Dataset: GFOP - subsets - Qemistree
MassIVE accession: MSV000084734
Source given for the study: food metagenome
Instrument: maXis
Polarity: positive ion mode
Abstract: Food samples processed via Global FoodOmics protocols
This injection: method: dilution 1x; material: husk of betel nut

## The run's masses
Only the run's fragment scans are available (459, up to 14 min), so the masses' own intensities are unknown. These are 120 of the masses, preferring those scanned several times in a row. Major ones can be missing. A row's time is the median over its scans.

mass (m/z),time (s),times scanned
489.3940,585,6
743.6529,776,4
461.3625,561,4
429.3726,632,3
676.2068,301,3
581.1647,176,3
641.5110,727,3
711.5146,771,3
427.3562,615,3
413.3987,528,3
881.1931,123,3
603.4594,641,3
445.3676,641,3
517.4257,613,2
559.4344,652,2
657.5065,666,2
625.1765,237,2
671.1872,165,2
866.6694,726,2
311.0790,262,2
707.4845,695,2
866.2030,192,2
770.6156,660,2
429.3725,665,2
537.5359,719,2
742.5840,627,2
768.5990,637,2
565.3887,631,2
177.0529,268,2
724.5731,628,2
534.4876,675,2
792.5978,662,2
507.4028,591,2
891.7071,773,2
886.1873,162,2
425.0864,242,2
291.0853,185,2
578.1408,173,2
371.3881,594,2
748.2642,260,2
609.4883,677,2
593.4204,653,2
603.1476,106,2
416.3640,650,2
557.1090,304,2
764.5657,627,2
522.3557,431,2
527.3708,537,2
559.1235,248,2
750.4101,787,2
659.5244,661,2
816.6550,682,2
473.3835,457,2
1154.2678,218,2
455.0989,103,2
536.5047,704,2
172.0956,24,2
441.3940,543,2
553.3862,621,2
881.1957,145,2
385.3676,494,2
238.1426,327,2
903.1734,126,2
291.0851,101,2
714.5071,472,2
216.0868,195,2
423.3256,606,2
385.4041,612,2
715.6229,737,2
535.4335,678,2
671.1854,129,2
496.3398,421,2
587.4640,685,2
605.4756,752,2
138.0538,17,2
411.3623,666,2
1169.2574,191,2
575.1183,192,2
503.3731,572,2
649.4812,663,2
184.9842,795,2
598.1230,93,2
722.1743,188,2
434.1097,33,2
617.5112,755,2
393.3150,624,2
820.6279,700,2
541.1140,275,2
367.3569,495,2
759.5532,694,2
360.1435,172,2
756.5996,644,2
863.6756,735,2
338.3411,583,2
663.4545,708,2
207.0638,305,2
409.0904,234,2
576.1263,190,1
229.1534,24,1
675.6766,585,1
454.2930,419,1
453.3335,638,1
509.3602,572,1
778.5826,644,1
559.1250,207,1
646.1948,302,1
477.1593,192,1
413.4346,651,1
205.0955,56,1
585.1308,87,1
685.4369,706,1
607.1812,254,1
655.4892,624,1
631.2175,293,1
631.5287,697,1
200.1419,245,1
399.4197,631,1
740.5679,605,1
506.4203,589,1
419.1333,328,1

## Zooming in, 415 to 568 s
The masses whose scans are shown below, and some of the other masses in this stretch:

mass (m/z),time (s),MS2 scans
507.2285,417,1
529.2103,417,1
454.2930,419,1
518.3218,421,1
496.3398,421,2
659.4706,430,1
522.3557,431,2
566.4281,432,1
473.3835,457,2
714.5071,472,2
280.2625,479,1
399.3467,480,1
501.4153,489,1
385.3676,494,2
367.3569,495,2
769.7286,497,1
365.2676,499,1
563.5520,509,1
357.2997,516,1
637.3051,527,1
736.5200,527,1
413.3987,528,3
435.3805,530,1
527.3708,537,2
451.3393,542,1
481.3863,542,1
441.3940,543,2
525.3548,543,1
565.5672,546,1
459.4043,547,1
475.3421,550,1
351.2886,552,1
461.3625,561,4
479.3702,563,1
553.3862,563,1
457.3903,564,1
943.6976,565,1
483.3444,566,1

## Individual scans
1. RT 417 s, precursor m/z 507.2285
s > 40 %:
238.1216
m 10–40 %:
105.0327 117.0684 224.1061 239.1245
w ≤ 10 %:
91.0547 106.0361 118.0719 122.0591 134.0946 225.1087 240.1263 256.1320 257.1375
C32H30N2O4, seen as [M+H]+. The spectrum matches Asperphenamate, O=C(NC(COC(=O)C(Cc1ccccc1)NC(=O)c1ccccc1)Cc1ccccc1)c1ccccc1 (MSI level 2). (Carboxylic acids and derivatives).
Fragment ions: 105.0327: C7H5O+ benzoyl; 117.0684: C9H9+; 122.0591: C7H8NO+ (*NC(=O)c1ccccc1); 134.0946: C9H12N+; 224.1061: C15H14NO+ (*C(Cc1ccccc1)NC(=O)c1ccccc1); 238.1216: C16H16NO+ (*CC(Cc1ccccc1)NC(=O)c1ccccc1); 256.1320: C16H18NO2+

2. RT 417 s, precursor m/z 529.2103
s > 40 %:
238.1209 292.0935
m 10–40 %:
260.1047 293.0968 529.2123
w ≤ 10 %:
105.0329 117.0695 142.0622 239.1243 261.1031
Appears at about the same time as scan 1, and the two masses fit one molecule, C32H30N2O4, as [M+H]+ there and [M+Na]+ here. C32H30N2O4, seen as [M+Na]+; assigned to Asperphenamate, O=C(NC(COC(=O)C(Cc1ccccc1)NC(=O)c1ccccc1)Cc1ccccc1)c1ccccc1. (p = 0.98). Likely class: Carboxylic acids and derivatives.
Ranked candidates for C32H30N2O4 [M+Na]+: Asperphenamate, O=C(NC(COC(=O)C(Cc1ccccc1)NC(=O)c1ccccc1)Cc1ccccc1)c1ccccc1, p=0.98; none of these, p=0.02
Fragment ions: 105.0329: C7H5O+ benzoyl; 529.2123: C32H30N2NaO4+ precursor

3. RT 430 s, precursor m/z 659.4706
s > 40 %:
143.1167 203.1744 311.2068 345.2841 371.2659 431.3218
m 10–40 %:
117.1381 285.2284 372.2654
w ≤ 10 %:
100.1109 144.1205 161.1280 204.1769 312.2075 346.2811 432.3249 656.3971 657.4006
Likely formula C32H62N6O8 ([M+H]+, ion C32H63N6O8+). (p = 0.83). Likely class: Organic carbonic acids and derivatives.
Ranked candidates for C32H62N6O8 [M+H]+: CC(C)OC(=O)NCCCCCCNC(=O)N(CCCCCCNC(=O)OC(C)C)C(=O)NCCCCCCNC(=O)OC(C)C (in silico), p=0.21; none of these, p=0.79
Fragment ions: 100.1109: C6H14N+; 117.1381: C6H17N2+; 143.1167: C7H15N2O+; 161.1280: C7H17N2O2+; 203.1744: C10H23N2O2+; 371.2659: C18H35N4O4+; 431.3218: C21H43N4O5+

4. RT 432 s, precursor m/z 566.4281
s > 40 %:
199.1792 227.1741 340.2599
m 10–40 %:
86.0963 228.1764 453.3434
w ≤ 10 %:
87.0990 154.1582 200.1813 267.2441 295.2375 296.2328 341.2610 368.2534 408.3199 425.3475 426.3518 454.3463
Likely formula C30H55N5O5 ([M+H]+, ion C30H56N5O5+). (p = 0.99). Likely class: Carboxylic acids and derivatives.
Ranked candidates for C30H55N5O5 [M+H]+: CC(C)CC1NC(=O)C(CC(C)C)NC(=O)C(CC(C)C)NC(=O)C(CC(C)C)NC(=O)C(CC(C)C)NC1=O, p=0.19; Viscumamide, CCC(C)C1NC(=O)C(CC(C)C)NC(=O)C(C(C)CC)NC(=O)C(CC(C)C)NC(=O)C(CC(C)C)NC1=O, p=0.13; Clavatustide C, CCC(C)C1NC(=O)C(CC(C)C)NC(=O)C(CC(C)C)NC(=O)C(CC(C)C)NC(=O)C(C(C)CC)NC1=O, p=0.07; Cyclo-(L-Ile-Leu-Leu-Leu-Leu), CCC(C)C1NC(=O)C(CC(C)C)NC(=O)C(CC(C)C)NC(=O)C(CC(C)C)NC(=O)C(CC(C)C)NC1=O, p=0.07; none of these, p=0.54
Fragment ions: 86.0963: C5H12N+; 199.1792: C11H23N2O+; 227.1741: C12H23N2O2+; 267.2441: C16H31N2O+; 340.2599: C18H34N3O3+

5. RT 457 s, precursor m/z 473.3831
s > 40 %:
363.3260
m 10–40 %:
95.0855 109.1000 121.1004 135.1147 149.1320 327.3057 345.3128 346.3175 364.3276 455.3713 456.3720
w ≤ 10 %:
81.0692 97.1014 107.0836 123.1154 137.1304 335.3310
Probably MG 24:1;O2, C27H52O6, as [M+H]+. (p = 0.76).
Fragment ions: 81.0692: C6H9+; 95.0855: C7H11+; 97.1014: C7H13+; 107.0836: C8H11+; 109.1000: C8H13+; 121.1004: C9H13+; 123.1154: C9H15+; 135.1147: C10H15+; 137.1304: C10H17+; 149.1320: C11H17+; 327.3057: C24H39+; 335.3310: C23H43O+ (loss of C4H10O5); 345.3128: C24H41O+; 363.3260: C24H43O2+; 455.3713: C27H51O5+ (loss of H2O)

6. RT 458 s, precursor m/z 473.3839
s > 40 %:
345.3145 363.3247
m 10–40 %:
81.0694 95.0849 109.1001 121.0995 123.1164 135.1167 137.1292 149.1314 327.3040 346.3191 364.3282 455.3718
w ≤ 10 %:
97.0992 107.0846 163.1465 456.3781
Probably MG 24:1;O2, C27H52O6, as [M+H]+. (p = 0.76).
Fragment ions: 81.0694: C6H9+; 95.0849: C7H11+; 97.0992: C7H13+; 107.0846: C8H11+; 109.1001: C8H13+; 121.0995: C9H13+; 123.1164: C9H15+; 135.1167: C10H15+; 149.1314: C11H17+; 163.1465: C12H19+; 327.3040: C24H39+; 345.3145: C24H41O+; 363.3247: C24H43O2+; 455.3718: C27H51O5+ (loss of H2O)

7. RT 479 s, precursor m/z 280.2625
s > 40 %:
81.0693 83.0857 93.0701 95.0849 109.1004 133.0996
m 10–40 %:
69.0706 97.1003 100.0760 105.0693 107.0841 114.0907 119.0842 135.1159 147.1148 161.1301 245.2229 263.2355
Ion formula C18H34NO+; adduct and structure open. (p = 0.99).
Fragment ions: 69.0706: C5H9+; 81.0693: C6H9+ (loss of C12H25NO); 83.0857: C6H11+ (loss of C12H23NO); 93.0701: C7H9+ (loss of C11H25NO); 95.0849: C7H11+ (loss of C11H23NO); 97.1003: C7H13+ (loss of C11H21NO); 100.0760: C5H10NO+ (loss of C13H24); 105.0693: C8H9+; 107.0841: C8H11+ (loss of C10H23NO); 109.1004: C8H13+ (loss of C10H21NO); 114.0907: C6H12NO+ (loss of C12H22); 119.0842: C9H11+; 133.0996: C10H13+; 135.1159: C10H15+ (loss of C8H19NO); 147.1148: C11H15+; 245.2229: C18H29+ (loss of H2O + NH3); 263.2355: C18H31O+ (loss of NH3)

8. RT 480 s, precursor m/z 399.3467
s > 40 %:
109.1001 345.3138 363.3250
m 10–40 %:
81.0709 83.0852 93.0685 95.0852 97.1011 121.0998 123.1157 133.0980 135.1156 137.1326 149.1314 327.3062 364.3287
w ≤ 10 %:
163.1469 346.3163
Likely formula C24H46O4 ([M+H]+, ion C24H47O4+). (p = 0.82). Likely class: Fatty Acyls.
Fragment ions: 81.0709: C6H9+; 83.0852: C6H11+; 93.0685: C7H9+; 95.0852: C7H11+; 97.1011: C7H13+; 109.1001: C8H13+; 121.0998: C9H13+; 123.1157: C9H15+; 135.1156: C10H15+; 137.1326: C10H17+; 149.1314: C11H17+; 163.1469: C12H19+; 345.3138: C24H41O+ (loss of 3 H2O); 363.3250: C24H43O2+ (loss of 2 H2O)

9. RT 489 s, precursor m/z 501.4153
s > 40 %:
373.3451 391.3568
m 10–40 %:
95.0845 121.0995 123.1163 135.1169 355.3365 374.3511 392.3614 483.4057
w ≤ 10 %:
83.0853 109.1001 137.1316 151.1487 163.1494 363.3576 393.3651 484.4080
Probably MG 26:1;O2, C29H56O6, as [M+H]+. (p = 0.74).
Fragment ions: 83.0853: C6H11+; 95.0845: C7H11+; 109.1001: C8H13+; 121.0995: C9H13+; 123.1163: C9H15+; 135.1169: C10H15+; 137.1316: C10H17+; 151.1487: C11H19+; 355.3365: C26H43+; 363.3576: C25H47O+ (loss of C4H10O5); 373.3451: C26H45O+; 391.3568: C26H47O2+; 483.4057: C29H55O5+ (loss of H2O)

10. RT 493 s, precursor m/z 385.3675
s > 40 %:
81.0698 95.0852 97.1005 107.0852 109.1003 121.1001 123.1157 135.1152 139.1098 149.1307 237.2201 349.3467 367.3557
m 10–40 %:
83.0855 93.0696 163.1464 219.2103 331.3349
Ion formula C24H49O3+; adduct and structure open. (p = 0.93). Likely class: Fatty Acyls.
Fragment ions: 81.0698: C6H9+; 83.0855: C6H11+; 93.0696: C7H9+; 95.0852: C7H11+; 97.1005: C7H13+; 107.0852: C8H11+; 109.1003: C8H13+; 121.1001: C9H13+; 123.1157: C9H15+; 135.1152: C10H15+; 139.1098: C9H15O+; 149.1307: C11H17+; 163.1464: C12H19+; 331.3349: C24H43+ (loss of 3 H2O); 349.3467: C24H45O+ (loss of 2 H2O); 367.3557: C24H47O2+ (loss of H2O)

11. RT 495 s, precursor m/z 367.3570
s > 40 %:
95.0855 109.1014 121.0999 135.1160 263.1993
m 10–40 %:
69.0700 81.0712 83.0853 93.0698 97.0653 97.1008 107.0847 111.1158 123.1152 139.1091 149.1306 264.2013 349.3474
Ion formula C24H47O2+; adduct and structure open. (p = 0.94).
Fragment ions: 69.0700: C5H9+; 83.0853: C6H11+; 93.0698: C7H9+; 95.0855: C7H11+; 97.0653: C6H9O+; 97.1008: C7H13+; 107.0847: C8H11+; 109.1014: C8H13+; 111.1158: C8H15+; 121.0999: C9H13+; 123.1152: C9H15+; 135.1160: C10H15+; 139.1091: C9H15O+; 149.1306: C11H17+; 349.3474: C24H45O+ (loss of H2O)

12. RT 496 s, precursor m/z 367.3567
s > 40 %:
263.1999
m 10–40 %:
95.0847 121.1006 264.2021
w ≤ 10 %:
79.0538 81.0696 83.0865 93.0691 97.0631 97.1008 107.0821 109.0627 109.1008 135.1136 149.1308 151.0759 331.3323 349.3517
Ion formula C24H47O2+; adduct and structure open. A better scan would help confirm this. Much of the strong signal is not assigned to this ion.

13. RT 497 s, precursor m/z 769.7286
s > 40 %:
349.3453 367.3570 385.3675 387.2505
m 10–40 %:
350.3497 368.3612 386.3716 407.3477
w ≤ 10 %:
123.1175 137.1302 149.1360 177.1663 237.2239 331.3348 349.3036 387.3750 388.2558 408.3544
Best ion formula, uncertain: C48H97O6+. This ion alone may not settle the call. (p = 0.80).
Fragment ions: 331.3348: C24H43+; 349.3036: C23H41O2+; 349.3453: C24H45O+; 367.3570: C24H47O2+; 385.3675: C24H49O3+; 407.3477: C26H47O3+

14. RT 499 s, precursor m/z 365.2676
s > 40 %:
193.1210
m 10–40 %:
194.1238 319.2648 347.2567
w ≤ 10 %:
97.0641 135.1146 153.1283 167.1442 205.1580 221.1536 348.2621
Likely formula C22H36O4 ([M+H]+, ion C22H37O4+). (p = 0.94). Likely class: Fatty Acyls.
Ranked candidates for C22H36O4 [M+H]+: CCCCCc1oc(C(=O)CCCCCCCCCC(=O)O)c(C)c1C (in silico), p=0.19; none of these, p=0.81
Fragment ions: 135.1146: C10H15+; 193.1210: C12H17O2+ (loss of C10H20O2); 205.1580: C14H21O+ (loss of C8H16O3); 347.2567: C22H35O3+ (loss of H2O)

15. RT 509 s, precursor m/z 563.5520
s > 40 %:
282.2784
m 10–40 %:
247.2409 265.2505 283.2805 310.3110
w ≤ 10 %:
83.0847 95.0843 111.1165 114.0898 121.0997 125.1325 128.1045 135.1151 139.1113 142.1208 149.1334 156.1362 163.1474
Ion formula C36H71N2O2+; adduct and structure open. (p = 1.00). Likely class: Fatty Acyls.
Fragment ions: 83.0847: C6H11+; 95.0843: C7H11+; 111.1165: C8H15+; 114.0898: C6H12NO+; 121.0997: C9H13+; 128.1045: C7H14NO+; 135.1151: C10H15+; 142.1208: C8H16NO+; 156.1362: C9H18NO+; 163.1474: C12H19+; 247.2409: C18H31+; 265.2505: C18H33O+; 282.2784: C18H36NO+; 310.3110: C20H40NO+

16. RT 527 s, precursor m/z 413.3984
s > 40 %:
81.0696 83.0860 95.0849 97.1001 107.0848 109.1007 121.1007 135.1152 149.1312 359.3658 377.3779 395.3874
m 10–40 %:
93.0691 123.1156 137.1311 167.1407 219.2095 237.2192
Likely formula C26H52O3 ([M+H]+, ion C26H53O3+). (p = 0.85). Likely class: Fatty Acyls.
Fragment ions: 81.0696: C6H9+; 83.0860: C6H11+; 93.0691: C7H9+; 95.0849: C7H11+; 97.1001: C7H13+; 107.0848: C8H11+; 109.1007: C8H13+; 121.1007: C9H13+; 123.1156: C9H15+; 135.1152: C10H15+; 137.1311: C10H17+; 149.1312: C11H17+; 167.1407: C11H19O+; 219.2095: C16H27+; 359.3658: C26H47+ (loss of 3 H2O); 377.3779: C26H49O+ (loss of 2 H2O); 395.3874: C26H51O2+ (loss of H2O)

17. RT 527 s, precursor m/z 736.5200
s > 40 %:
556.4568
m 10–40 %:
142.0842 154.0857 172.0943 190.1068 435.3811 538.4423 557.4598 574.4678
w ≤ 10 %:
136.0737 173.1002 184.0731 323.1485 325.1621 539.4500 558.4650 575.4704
Likely formula C38H73NO12 ([M+H]+, ion C38H74NO12+). (p = 0.79).
Ranked candidates for C38H73NO12 [M+H]+: CCCCCCCCCCCCCCCCCCCCCCC(O)C(=O)NC(COC1OC(CO)C(O)C(O)C1O)C(O)C(O)CCCC(=O)O (in silico), p=0.13; none of these, p=0.87
Fragment ions: 136.0737: C8H10NO+; 142.0842: C7H12NO2+; 154.0857: C8H12NO2+; 172.0943: C8H14NO3+; 190.1068: C8H16NO4+; 323.1485: C17H23O6+; 325.1621: C17H25O6+; 435.3811: C28H51O3+; 538.4423: C32H60NO5+ (loss of C6H14O7); 556.4568: C32H62NO6+ (loss of C6H12O6); 574.4678: C32H64NO7+ (loss of C6H10O5)

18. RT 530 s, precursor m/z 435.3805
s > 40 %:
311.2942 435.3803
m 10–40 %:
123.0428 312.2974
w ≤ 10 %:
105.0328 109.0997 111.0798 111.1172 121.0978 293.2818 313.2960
Comes out with scan 16, and the two masses fit one molecule, C26H52O3, as [M+H]+ there and [M+Na]+ here. The ion is then C26H52NaO3+.
Fragment ions: 111.0798: C7H11O+; 111.1172: C8H15+; 311.2942: C20H39O2+ (loss of C6H13NaO); 435.3803: C26H52NaO3+ precursor

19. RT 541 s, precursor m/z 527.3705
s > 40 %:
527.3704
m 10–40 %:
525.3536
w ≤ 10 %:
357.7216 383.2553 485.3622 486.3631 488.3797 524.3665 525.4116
Candidate ion formulas, none certain: C33H51O5+ 0.15.

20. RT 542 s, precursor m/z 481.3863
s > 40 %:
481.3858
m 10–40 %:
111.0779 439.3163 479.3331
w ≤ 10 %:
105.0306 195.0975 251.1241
Ion formula C27H54NaO5+; adduct and structure open. This ion alone may not settle the call.

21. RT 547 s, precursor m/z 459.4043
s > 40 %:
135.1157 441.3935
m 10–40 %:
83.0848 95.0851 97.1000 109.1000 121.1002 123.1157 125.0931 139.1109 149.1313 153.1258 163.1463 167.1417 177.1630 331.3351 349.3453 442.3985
A weak lead: MG 24:0;O, C27H54O5, [M+H]+. (p = 0.68).
Fragment ions: 83.0848: C6H11+; 95.0851: C7H11+; 97.1000: C7H13+; 109.1000: C8H13+; 121.1002: C9H13+; 123.1157: C9H15+; 135.1157: C10H15+; 139.1109: C9H15O+; 149.1313: C11H17+; 153.1258: C10H17O+; 163.1463: C12H19+; 167.1417: C11H19O+; 177.1630: C13H21+; 331.3351: C24H43+; 349.3453: C24H45O+; 441.3935: C27H53O4+ (loss of H2O)

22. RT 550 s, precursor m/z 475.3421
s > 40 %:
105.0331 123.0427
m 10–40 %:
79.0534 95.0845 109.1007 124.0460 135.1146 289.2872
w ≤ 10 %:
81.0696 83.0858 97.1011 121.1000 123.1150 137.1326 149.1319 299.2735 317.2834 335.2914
Best ion formula, uncertain: C29H47O5+. (p = 0.55).
Fragment ions: 79.0534: C6H7+; 81.0696: C6H9+; 95.0845: C7H11+; 97.1011: C7H13+; 105.0331: C7H5O+; 109.1007: C8H13+; 121.1000: C9H13+; 123.0427: C7H7O2+; 123.1150: C9H15+; 135.1146: C10H15+; 137.1326: C10H17+; 149.1319: C11H17+; 289.2872: C21H37+ (loss of C8H10O5); 299.2735: C22H35+ (loss of C7H12O5); 317.2834: C22H37O+ (loss of C7H10O4); 335.2914: C22H39O2+ (loss of C7H8O3)

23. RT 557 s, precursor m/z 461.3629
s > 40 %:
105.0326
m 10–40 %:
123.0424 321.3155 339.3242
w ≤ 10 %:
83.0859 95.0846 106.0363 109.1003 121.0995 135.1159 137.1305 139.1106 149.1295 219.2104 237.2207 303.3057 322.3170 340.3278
Best ion formula, uncertain: C29H49O4+. (p = 0.69).
Fragment ions: 83.0859: C6H11+; 95.0846: C7H11+; 105.0326: C7H5O+; 109.1003: C8H13+; 121.0995: C9H13+; 123.0424: C7H7O2+; 135.1159: C10H15+; 137.1305: C10H17+; 139.1106: C9H15O+; 219.2104: C16H27+; 237.2207: C16H29O+; 303.3057: C22H39+ (loss of C7H10O4); 321.3155: C22H41O+ (loss of C7H8O3); 339.3242: C22H43O2+ (loss of C7H6O2)

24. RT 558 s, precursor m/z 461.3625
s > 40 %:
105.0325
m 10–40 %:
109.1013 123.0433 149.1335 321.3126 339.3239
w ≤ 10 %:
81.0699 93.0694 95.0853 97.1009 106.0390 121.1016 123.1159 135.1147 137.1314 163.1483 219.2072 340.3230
Best ion formula, uncertain: C29H49O4+. (p = 0.69).
Fragment ions: 81.0699: C6H9+; 93.0694: C7H9+; 95.0853: C7H11+; 97.1009: C7H13+; 105.0325: C7H5O+; 109.1013: C8H13+; 121.1016: C9H13+; 123.0433: C7H7O2+; 123.1159: C9H15+; 135.1147: C10H15+; 137.1314: C10H17+; 163.1483: C12H19+; 219.2072: C16H27+; 321.3126: C22H41O+ (loss of C7H8O3); 339.3239: C22H43O2+ (loss of C7H6O2)

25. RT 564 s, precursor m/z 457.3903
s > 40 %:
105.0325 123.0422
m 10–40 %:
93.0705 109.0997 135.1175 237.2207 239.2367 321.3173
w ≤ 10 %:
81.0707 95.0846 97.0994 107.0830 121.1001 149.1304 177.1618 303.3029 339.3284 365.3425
Small ions: 135.1175 C10H15+, 97.0994 C7H13+, 93.0705 C7H9+, 81.0707 C6H9+.

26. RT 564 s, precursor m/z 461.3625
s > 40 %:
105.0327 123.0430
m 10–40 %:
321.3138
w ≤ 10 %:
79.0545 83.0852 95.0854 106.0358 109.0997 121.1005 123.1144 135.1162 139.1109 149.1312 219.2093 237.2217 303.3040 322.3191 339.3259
Best ion formula, uncertain: C29H49O4+. (p = 0.69).
Fragment ions: 79.0545: C6H7+; 83.0852: C6H11+; 95.0854: C7H11+; 105.0327: C7H5O+; 109.0997: C8H13+; 121.1005: C9H13+; 123.0430: C7H7O2+; 123.1144: C9H15+; 135.1162: C10H15+; 139.1109: C9H15O+; 149.1312: C11H17+; 219.2093: C16H27+; 237.2217: C16H29O+; 303.3040: C22H39+ (loss of C7H10O4); 321.3138: C22H41O+ (loss of C7H8O3); 339.3259: C22H43O2+ (loss of C7H6O2)

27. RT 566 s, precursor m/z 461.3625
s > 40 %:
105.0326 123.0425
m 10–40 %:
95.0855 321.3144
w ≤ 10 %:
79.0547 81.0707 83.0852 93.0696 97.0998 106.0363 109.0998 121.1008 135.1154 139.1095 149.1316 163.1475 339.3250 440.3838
Best ion formula, uncertain: C29H49O4+. (p = 0.69).
Fragment ions: 79.0547: C6H7+; 83.0852: C6H11+; 93.0696: C7H9+; 95.0855: C7H11+; 97.0998: C7H13+; 105.0326: C7H5O+; 109.0998: C8H13+; 121.1008: C9H13+; 123.0425: C7H7O2+; 135.1154: C10H15+; 139.1095: C9H15O+; 149.1316: C11H17+; 163.1475: C12H19+; 321.3144: C22H41O+ (loss of C7H8O3); 339.3250: C22H43O2+ (loss of C7H6O2)

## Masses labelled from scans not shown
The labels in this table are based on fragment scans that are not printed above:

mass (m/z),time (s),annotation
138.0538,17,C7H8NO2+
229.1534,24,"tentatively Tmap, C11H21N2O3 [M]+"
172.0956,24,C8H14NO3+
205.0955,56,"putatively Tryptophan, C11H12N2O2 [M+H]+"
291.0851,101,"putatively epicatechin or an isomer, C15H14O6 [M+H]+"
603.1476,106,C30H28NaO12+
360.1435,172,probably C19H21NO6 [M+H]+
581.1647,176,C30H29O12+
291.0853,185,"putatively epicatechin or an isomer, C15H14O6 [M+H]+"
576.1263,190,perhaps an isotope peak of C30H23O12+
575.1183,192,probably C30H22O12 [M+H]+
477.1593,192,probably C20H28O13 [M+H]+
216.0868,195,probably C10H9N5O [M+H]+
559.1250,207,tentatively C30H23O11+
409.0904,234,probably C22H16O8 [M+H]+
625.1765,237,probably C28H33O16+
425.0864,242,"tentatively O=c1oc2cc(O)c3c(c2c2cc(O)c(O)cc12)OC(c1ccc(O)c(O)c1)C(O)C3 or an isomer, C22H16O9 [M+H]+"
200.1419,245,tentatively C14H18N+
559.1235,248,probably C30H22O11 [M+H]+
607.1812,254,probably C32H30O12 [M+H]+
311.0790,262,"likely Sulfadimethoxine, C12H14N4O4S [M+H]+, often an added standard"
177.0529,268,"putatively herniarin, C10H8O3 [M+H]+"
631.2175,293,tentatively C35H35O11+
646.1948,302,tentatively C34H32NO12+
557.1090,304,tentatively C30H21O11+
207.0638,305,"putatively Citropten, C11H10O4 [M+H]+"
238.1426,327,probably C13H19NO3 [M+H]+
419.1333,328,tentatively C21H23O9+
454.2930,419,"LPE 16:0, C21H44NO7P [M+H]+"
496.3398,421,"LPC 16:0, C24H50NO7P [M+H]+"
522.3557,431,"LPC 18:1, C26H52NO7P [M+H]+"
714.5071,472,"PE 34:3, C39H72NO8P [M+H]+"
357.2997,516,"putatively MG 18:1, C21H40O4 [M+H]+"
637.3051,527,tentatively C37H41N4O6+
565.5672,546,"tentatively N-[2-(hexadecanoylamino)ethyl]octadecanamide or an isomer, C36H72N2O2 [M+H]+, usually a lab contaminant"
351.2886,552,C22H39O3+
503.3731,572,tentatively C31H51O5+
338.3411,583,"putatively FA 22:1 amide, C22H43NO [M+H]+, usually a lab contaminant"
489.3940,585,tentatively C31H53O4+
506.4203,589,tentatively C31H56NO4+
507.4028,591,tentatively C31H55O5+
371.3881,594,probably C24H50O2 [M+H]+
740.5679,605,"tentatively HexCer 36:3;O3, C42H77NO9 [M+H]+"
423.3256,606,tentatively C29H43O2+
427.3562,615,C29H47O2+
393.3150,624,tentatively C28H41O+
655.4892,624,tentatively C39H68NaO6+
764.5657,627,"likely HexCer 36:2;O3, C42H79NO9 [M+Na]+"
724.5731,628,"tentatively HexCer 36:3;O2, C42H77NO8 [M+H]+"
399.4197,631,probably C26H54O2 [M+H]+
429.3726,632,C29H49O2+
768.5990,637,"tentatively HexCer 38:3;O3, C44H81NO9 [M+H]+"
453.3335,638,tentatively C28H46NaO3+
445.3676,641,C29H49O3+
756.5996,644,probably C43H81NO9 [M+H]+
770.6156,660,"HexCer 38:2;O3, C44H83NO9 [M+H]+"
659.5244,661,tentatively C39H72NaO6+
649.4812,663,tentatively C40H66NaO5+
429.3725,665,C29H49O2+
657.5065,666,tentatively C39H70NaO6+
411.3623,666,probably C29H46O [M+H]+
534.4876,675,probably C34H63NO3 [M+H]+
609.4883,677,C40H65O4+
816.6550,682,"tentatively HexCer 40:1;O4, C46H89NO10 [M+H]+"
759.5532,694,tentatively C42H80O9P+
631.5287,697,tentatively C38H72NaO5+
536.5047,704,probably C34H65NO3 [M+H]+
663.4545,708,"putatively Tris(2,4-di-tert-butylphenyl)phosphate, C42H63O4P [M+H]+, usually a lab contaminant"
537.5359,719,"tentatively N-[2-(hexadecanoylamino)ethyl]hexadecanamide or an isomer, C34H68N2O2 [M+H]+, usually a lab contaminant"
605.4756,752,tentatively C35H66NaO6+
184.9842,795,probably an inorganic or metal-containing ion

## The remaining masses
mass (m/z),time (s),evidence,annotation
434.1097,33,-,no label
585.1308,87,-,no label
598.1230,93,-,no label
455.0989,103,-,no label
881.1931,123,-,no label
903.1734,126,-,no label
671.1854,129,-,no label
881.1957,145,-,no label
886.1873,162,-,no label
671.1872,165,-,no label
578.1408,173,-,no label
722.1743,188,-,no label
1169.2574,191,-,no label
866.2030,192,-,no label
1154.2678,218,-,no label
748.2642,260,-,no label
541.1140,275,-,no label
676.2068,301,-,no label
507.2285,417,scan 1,"putatively Asperphenamate, C32H30N2O4 [M+H]+"
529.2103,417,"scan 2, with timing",probably [M+Na]+ of the molecule that gives 507.2285 (putatively Asperphenamate)
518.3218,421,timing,probably [M+Na]+ of the molecule that gives 496.3398 (LPC 16:0)
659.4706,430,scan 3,probably C32H62N6O8 [M+H]+
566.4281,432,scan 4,probably C30H55N5O5 [M+H]+
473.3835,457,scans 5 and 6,"likely MG 24:1;O2, C27H52O6 [M+H]+"
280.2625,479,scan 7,C18H34NO+
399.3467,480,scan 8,probably C24H46O4 [M+H]+
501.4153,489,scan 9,"likely MG 26:1;O2, C29H56O6 [M+H]+"
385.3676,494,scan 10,C24H49O3+
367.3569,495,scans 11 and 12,C24H47O2+
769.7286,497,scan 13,tentatively C48H97O6+
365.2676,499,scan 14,probably C22H36O4 [M+H]+
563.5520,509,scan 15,C36H71N2O2+
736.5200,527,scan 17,probably C38H73NO12 [M+H]+
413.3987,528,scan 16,probably C26H52O3 [M+H]+
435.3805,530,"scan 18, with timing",probably [M+Na]+ of the molecule that gives 413.3987 (C26H52O3)
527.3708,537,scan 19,no label
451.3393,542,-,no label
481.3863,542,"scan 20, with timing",probably [M+Na]+ of the molecule that gives 459.4043 (tentatively MG 24:0;O)
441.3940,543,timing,probably [M+H-H2O]+ of the molecule that gives 459.4043 (tentatively MG 24:0;O)
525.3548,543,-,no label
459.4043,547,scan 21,"tentatively MG 24:0;O, C27H54O5 [M+H]+"
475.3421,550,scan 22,tentatively C29H47O5+
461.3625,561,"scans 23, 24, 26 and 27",tentatively C29H49O4+
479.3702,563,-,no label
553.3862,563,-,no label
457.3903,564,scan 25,no label
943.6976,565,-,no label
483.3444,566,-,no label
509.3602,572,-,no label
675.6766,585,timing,"probably [2M+H]+ of the molecule that gives 338.3411 (putatively FA 22:1 amide), usually a lab contaminant"
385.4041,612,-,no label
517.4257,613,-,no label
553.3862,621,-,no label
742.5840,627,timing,probably [M+H]+ of the molecule that gives 764.5657 (likely HexCer 36:2;O3)
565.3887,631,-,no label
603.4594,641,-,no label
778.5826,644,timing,probably [M+Na]+ of the molecule that gives 756.5996 (C43H81NO9)
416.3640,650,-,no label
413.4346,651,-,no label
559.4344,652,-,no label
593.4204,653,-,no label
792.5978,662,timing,probably [M+Na]+ of the molecule that gives 770.6156 (HexCer 38:2;O3)
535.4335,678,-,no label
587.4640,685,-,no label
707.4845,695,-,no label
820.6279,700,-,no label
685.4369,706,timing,"probably [M+Na]+ of the molecule that gives 663.4545 (putatively Tris(2,4-di-tert-butylphenyl)phosphate), usually a lab contaminant"
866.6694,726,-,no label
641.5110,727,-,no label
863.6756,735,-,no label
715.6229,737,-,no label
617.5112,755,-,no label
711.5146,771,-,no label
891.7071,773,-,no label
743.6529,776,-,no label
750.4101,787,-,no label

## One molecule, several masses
- At 417 s, 2 masses probably come from one molecule, putatively Asperphenamate (C32H30N2O4): 507.2285 [M+H]+ and 529.2103 [M+Na]+.
- At 421 s, 2 masses probably come from one molecule, LPC 16:0 (C24H50NO7P): 496.3398 [M+H]+ and 518.3218 [M+Na]+.
- At 528 s, 2 masses probably come from one molecule, C26H52O3: 413.3987 [M+H]+ and 435.3805 [M+Na]+.
- At 547 s, 3 masses probably come from one molecule, tentatively MG 24:0;O (C27H54O5): 459.4043 [M+H]+, 481.3863 [M+Na]+ and 441.3940 [M+H-H2O]+.
- At 583 s, 2 masses probably come from one molecule, putatively FA 22:1 amide (C22H43NO), usually a lab contaminant: 338.3411 [M+H]+ and 675.6766 [2M+H]+.
- At 627 s, 2 masses probably come from one molecule, likely HexCer 36:2;O3 (C42H79NO9): 764.5657 [M+Na]+ and 742.5840 [M+H]+.
- At 644 s, 2 masses probably come from one molecule, C43H81NO9: 756.5996 [M+H]+ and 778.5826 [M+Na]+.
- At 660 s, 2 masses probably come from one molecule, HexCer 38:2;O3 (C44H83NO9): 770.6156 [M+H]+ and 792.5978 [M+Na]+.
- At 708 s, 2 masses probably come from one molecule, putatively Tris(2,4-di-tert-butylphenyl)phosphate (C42H63O4P), usually a lab contaminant: 663.4545 [M+H]+ and 685.4369 [M+Na]+.